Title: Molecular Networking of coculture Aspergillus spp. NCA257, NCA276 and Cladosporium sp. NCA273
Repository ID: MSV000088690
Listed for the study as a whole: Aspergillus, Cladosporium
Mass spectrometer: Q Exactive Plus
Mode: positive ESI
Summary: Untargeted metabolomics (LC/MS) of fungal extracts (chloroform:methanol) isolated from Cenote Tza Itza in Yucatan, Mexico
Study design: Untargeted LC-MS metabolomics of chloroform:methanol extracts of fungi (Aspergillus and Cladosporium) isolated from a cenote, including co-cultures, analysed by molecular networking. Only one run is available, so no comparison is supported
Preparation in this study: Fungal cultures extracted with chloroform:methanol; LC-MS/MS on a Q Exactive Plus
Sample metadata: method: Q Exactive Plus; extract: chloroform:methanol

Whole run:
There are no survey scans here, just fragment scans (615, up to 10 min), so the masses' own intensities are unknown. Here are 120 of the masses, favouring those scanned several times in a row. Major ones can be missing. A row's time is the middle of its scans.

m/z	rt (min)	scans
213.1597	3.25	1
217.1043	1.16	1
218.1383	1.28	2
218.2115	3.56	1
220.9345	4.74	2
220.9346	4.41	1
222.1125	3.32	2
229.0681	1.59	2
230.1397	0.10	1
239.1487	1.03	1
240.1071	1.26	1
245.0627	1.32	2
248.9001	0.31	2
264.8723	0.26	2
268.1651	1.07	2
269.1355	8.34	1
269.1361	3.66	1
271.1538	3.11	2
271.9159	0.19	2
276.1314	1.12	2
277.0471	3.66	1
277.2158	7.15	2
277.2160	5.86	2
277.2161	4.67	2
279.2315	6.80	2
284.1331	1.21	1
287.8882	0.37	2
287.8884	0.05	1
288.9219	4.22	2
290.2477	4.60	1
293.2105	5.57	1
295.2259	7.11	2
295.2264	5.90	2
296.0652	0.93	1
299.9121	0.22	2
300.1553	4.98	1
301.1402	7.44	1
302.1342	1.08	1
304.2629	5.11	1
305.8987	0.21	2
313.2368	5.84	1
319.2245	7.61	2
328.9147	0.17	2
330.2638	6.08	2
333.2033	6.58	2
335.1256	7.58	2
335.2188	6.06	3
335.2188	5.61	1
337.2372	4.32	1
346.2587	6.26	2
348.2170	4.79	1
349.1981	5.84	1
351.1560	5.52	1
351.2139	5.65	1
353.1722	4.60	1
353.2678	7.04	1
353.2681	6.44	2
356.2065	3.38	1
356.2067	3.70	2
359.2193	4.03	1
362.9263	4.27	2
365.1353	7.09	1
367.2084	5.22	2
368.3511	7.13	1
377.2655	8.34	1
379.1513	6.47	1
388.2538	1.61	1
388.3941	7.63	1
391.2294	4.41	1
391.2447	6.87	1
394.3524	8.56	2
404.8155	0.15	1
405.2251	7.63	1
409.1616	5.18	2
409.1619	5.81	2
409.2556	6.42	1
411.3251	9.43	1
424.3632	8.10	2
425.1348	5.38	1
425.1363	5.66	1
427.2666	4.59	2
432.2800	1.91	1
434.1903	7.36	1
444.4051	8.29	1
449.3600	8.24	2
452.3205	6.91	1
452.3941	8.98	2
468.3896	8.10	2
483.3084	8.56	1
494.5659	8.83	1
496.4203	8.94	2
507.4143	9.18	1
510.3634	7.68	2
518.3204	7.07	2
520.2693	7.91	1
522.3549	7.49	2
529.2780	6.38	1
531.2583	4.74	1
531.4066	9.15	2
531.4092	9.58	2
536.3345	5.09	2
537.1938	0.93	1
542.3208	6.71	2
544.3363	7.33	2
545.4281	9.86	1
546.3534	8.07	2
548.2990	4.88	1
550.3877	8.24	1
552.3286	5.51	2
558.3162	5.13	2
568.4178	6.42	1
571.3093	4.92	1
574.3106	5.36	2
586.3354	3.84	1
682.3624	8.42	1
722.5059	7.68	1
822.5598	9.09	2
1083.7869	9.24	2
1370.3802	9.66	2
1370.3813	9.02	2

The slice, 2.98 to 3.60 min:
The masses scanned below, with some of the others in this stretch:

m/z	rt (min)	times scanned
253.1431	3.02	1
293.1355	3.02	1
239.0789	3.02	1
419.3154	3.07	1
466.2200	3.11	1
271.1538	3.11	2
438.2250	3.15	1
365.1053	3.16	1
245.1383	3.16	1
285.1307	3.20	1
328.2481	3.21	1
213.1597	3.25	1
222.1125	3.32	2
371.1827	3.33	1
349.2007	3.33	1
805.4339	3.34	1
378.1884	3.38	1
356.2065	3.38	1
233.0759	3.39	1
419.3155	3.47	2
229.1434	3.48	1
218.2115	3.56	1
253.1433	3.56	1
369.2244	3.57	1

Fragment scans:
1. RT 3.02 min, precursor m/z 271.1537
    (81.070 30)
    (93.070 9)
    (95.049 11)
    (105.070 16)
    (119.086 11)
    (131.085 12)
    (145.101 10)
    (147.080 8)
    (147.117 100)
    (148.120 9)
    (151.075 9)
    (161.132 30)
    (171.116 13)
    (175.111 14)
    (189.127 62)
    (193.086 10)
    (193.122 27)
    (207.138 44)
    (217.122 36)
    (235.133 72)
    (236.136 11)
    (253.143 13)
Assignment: Likely formula C14H22O5 ([M+H]+, ion C14H23O5+). Confidence 0.81.
Peak formulas, by exact mass: 253.143 C14H21O4+; 235.133 C14H19O3+; 217.122 C14H17O2+; 207.138 C13H19O2+; 193.122 C12H17O2+; 193.086 C11H13O3+; 189.127 C13H17O+; 175.111 C12H15O+; 171.116 C13H15+; 161.132 C12H17+; 151.075 C9H11O2+; 147.117 C11H15+; 147.080 C10H11O+; 145.101 C11H13+; 131.085 C10H11+; 119.086 C9H11+; 105.070 C8H9+; 95.049 C6H7O+; 93.070 C7H9+; 81.070 C6H9+

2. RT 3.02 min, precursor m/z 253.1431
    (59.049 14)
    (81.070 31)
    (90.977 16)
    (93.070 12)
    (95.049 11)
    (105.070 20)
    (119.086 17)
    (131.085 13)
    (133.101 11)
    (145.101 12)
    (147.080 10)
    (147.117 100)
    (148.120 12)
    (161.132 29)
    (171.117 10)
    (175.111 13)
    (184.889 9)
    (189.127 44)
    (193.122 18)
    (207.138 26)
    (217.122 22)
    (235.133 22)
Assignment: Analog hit: 3-methylidene-4-[(E)-3-methyl-4-(4-methyl-5-oxooxolan-2-yl)but-2-enyl]oxolan-2-one | C=C1C(=O)OCC1CC=C(C)CC1CC(C)C(=O)O1 | [M+H]+ | delta -12.0000 | -C. 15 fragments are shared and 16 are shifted. So [M+H]+ of C14H20O4. Treat the relationship as a lead only.
Peak formulas, by exact mass: 217.122 C14H17O2+; 207.138 C13H19O2+; 189.127 C13H17O+; 175.111 C12H15O+; 171.117 C13H15+; 161.132 C12H17+; 147.117 C11H15+; 147.080 C10H11O+; 145.101 C11H13+; 133.101 C10H13+; 131.085 C10H11+; 119.086 C9H11+; 105.070 C8H9+; 95.049 C6H7O+; 93.070 C7H9+; 81.070 C6H9+

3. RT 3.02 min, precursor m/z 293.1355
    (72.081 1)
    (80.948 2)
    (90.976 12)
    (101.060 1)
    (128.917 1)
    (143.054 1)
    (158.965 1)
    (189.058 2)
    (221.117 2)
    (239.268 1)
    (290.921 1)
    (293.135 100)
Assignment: Composition C14H22NaO5+; not identified further. Another ion of the same compound would help confirm this.

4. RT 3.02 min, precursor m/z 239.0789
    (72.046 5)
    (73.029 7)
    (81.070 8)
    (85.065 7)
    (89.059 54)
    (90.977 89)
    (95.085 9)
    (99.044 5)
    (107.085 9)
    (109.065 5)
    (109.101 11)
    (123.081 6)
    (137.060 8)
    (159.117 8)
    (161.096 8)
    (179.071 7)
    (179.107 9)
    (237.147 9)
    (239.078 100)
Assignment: Small ions: 137.060 C8H9O2+, 123.081 C8H11O+, 109.065 C7H9O+, 107.085 C8H11+, 99.044 C5H7O2+, 89.059 C4H9O2+, 81.070 C6H9+, 73.029 C3H5O2+. Often a marker: 89.059 (polyethylene glycol unit); isomers are possible. No confident formula. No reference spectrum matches.

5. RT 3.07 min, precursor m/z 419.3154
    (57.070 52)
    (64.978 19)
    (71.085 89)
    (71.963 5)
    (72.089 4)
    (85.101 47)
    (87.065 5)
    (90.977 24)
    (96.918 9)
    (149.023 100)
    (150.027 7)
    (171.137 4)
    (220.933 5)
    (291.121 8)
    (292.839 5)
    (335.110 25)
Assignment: Tentative formulas, best first: C26H43O4+ 0.76. If right, neutral C26H42O4, [M+H]+. If C26H43O4+: peaks explained: 171.137 C10H19O2+, 149.023 C8H5O3+, 85.101 C6H13+, 71.085 C5H11+, 57.070 C4H9+. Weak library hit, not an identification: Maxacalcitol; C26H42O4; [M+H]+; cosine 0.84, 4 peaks.

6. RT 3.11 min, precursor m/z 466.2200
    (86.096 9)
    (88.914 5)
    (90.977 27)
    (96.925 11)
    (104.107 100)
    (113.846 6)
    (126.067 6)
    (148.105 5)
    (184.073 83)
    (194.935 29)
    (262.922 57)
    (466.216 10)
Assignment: Small ions: 104.107 C5H14NO+, 86.096 C5H12N+. Often a marker: 104.107 (choline); isomers are possible. No confident formula. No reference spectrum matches.

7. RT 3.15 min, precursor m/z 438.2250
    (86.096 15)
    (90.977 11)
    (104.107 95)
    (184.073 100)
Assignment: Likely formula C19H36NO8P ([M+H]+, ion C19H37NO8P+). Confidence 0.83. Class: Glycerophospholipids.
Peak formulas, by exact mass: 184.073 C5H15NO4P+; 104.107 C5H14NO+; 86.096 C5H12N+

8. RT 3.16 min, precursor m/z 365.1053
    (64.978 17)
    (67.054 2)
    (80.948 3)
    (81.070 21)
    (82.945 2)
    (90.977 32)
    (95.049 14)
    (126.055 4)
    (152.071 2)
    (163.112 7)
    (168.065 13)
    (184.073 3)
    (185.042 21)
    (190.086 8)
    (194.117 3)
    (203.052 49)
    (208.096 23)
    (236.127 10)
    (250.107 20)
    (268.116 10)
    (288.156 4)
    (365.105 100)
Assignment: Tentative composition C12H22NaO11+.

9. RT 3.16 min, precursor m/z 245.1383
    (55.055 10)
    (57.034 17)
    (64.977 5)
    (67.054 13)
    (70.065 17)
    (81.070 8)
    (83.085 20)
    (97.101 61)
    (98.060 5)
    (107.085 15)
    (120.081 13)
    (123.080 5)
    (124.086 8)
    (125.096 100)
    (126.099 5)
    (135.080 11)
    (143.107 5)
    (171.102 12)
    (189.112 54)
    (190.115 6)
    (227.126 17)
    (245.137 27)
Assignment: Neutral losses: C6H10O5 to 83.085. Small ions: 171.102 C9H15O3+, 125.096 C8H13O+, 124.086 C6H10N3+, 120.081 C8H10N+, 107.085 C8H11+, 98.060 C5H8NO+, 97.101 C7H13+, 83.085 C6H11+, 81.070 C6H9+, 70.065 C4H8N+, 67.054 C5H7+, 57.034 C3H5O+, 55.055 C4H7+. Often a marker: 70.065 (proline immonium); isomers are possible. No confident formula. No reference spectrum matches.

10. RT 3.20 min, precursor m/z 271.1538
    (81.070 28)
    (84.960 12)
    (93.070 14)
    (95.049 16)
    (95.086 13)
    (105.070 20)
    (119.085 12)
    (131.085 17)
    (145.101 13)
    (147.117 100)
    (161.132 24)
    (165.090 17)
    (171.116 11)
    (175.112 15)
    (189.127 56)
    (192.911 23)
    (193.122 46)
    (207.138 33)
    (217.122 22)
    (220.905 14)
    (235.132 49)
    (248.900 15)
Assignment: Likely formula C14H22O5 ([M+H]+, ion C14H23O5+). Confidence 0.80.
Peak formulas, by exact mass: 235.132 C14H19O3+; 217.122 C14H17O2+; 207.138 C13H19O2+; 193.122 C12H17O2+; 189.127 C13H17O+; 175.112 C12H15O+; 171.116 C13H15+; 161.132 C12H17+; 147.117 C11H15+; 145.101 C11H13+; 131.085 C10H11+; 119.085 C9H11+; 105.070 C8H9+; 95.086 C7H11+; 95.049 C6H7O+; 93.070 C7H9+; 81.070 C6H9+

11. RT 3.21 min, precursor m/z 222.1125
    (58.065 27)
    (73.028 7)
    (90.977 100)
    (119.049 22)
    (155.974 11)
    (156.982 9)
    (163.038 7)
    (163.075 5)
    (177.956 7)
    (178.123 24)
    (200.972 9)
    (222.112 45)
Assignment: Tentative composition C12H16NO3+.

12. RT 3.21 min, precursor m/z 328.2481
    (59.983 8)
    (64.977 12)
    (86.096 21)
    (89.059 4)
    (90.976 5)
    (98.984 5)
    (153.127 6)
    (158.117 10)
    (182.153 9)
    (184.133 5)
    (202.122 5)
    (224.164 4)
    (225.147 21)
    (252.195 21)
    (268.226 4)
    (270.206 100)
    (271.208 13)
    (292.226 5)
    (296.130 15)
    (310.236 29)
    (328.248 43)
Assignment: Composition C18H34NO4+; not identified further. Confidence 0.99.
Peak formulas, by exact mass: 328.248 C18H34NO4+ (precursor); 310.236 C18H32NO3+; 292.226 C18H30NO2+; 270.206 C15H28NO3+; 268.226 C16H30NO2+; 252.195 C15H26NO2+; 225.147 C13H21O3+; 224.164 C13H22NO2+; 184.133 C10H18NO2+; 182.153 C11H20NO+; 158.117 C8H16NO2+; 153.127 C10H17O+; 86.096 C5H12N+

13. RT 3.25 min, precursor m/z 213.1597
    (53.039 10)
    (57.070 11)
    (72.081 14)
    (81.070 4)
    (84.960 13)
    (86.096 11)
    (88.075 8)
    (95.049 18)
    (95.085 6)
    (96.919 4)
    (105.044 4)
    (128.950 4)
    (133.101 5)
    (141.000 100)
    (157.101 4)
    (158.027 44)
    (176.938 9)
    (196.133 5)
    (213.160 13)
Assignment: Tentative composition C11H21N2O2+. Some main peaks are unassigned, so the spectrum may be mixed.

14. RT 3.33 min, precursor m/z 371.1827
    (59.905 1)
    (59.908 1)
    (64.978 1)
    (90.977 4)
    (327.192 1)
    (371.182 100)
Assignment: Composition C20H28NaO5+; not identified further. Another ion of the same compound would help confirm this.

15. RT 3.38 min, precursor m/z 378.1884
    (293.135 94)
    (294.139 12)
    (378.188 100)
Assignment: Tentative composition C18H29NNaO6+. Another ion of the same compound would help confirm this. Confidence 0.83.
Peak formulas, by exact mass: 378.188 C18H29NNaO6+ (precursor); 293.135 C14H22NaO5+

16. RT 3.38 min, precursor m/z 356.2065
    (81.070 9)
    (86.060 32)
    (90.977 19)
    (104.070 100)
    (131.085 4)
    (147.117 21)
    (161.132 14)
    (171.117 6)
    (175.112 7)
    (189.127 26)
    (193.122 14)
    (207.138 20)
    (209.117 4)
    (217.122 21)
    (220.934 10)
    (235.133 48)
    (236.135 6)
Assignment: Tentative composition C18H30NO6+. Confidence 0.85.
Peak formulas, by exact mass: 235.133 C14H19O3+; 209.117 C12H17O3+; 207.138 C13H19O2+; 193.122 C12H17O2+; 189.127 C13H17O+; 175.112 C12H15O+; 171.117 C13H15+; 161.132 C12H17+; 147.117 C11H15+; 131.085 C10H11+; 104.070 C4H10NO2+; 86.060 C4H8NO+; 81.070 C6H9+

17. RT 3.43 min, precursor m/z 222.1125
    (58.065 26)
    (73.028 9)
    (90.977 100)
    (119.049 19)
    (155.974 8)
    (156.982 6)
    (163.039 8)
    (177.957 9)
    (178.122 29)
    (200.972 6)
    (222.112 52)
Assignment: Tentative composition C12H16NO3+.

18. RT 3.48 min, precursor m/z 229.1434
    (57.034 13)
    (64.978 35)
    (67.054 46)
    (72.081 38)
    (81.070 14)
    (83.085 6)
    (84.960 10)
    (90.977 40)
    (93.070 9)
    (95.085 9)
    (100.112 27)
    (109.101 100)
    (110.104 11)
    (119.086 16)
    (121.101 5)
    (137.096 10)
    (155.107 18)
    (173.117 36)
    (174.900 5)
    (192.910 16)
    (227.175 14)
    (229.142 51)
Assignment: Likely formula C12H20O4 ([M+H]+, ion C12H21O4+). Confidence 0.88.
Peak formulas, by exact mass: 229.142 C12H21O4+ (precursor); 173.117 C9H17O3+; 155.107 C9H15O2+; 137.096 C9H13O+; 121.101 C9H13+; 119.086 C9H11+; 109.101 C8H13+; 95.085 C7H11+; 93.070 C7H9+; 83.085 C6H11+; 81.070 C6H9+; 67.054 C5H7+; 57.034 C3H5O+

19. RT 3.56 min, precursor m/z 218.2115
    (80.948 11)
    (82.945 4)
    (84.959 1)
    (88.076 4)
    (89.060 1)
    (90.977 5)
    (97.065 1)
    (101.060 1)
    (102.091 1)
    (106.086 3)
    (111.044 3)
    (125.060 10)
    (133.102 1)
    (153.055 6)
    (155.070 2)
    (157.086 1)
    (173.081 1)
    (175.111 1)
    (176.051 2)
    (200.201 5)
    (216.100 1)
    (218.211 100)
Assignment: Tentative composition C12H28NO2+.

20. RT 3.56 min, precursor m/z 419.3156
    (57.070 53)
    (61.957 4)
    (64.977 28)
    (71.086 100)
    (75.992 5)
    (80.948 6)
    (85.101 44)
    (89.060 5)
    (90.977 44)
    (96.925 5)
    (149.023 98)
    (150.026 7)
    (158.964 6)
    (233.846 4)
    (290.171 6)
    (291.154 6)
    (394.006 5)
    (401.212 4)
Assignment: Tentative composition C26H43O4+. The call may need more than this one scan. Confidence 0.70.
Peak formulas, by exact mass: 149.023 C8H5O3+; 85.101 C6H13+; 71.086 C5H11+; 57.070 C4H9+

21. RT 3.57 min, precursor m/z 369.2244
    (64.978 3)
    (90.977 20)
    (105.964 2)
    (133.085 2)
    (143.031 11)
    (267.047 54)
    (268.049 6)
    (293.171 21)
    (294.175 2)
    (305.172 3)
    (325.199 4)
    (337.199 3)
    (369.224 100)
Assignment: Tentative composition C18H34NaO6+.

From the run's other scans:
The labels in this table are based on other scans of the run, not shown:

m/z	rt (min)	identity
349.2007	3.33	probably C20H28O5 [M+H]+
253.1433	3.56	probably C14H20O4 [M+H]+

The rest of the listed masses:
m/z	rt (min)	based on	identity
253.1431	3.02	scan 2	probably C14H20O4 [M+H]+
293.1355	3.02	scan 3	probably C14H22NaO5+
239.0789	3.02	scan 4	unassigned
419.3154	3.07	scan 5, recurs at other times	unassigned (perhaps background, or a peak's tail)
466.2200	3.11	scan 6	unassigned
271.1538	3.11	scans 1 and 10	probably C14H22O5 [M+H]+
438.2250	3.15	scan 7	probably C19H36NO8P [M+H]+
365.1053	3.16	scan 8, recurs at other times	tentatively C12H22NaO11+ (perhaps background, or a peak's tail)
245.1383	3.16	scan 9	unassigned
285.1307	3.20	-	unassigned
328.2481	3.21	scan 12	C18H34NO4+
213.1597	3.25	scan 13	tentatively C11H21N2O2+ (the spectrum may be mixed)
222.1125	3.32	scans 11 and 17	tentatively C12H16NO3+
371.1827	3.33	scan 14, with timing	probably [M+Na]+ of the molecule that gives 349.2007 (C20H28O5)
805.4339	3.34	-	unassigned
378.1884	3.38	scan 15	tentatively C18H29NNaO6+
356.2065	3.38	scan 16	tentatively C18H30NO6+
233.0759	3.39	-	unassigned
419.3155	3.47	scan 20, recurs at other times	tentatively C26H43O4+ (perhaps background, or a peak's tail)
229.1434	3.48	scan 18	probably C12H20O4 [M+H]+
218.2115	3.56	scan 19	tentatively C12H28NO2+
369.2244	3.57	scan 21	tentatively C18H34NaO6+

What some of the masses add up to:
- At 3.33 min, 2 masses probably come from one molecule, C20H28O5: 349.2007 [M+H]+ and 371.1827 [M+Na]+.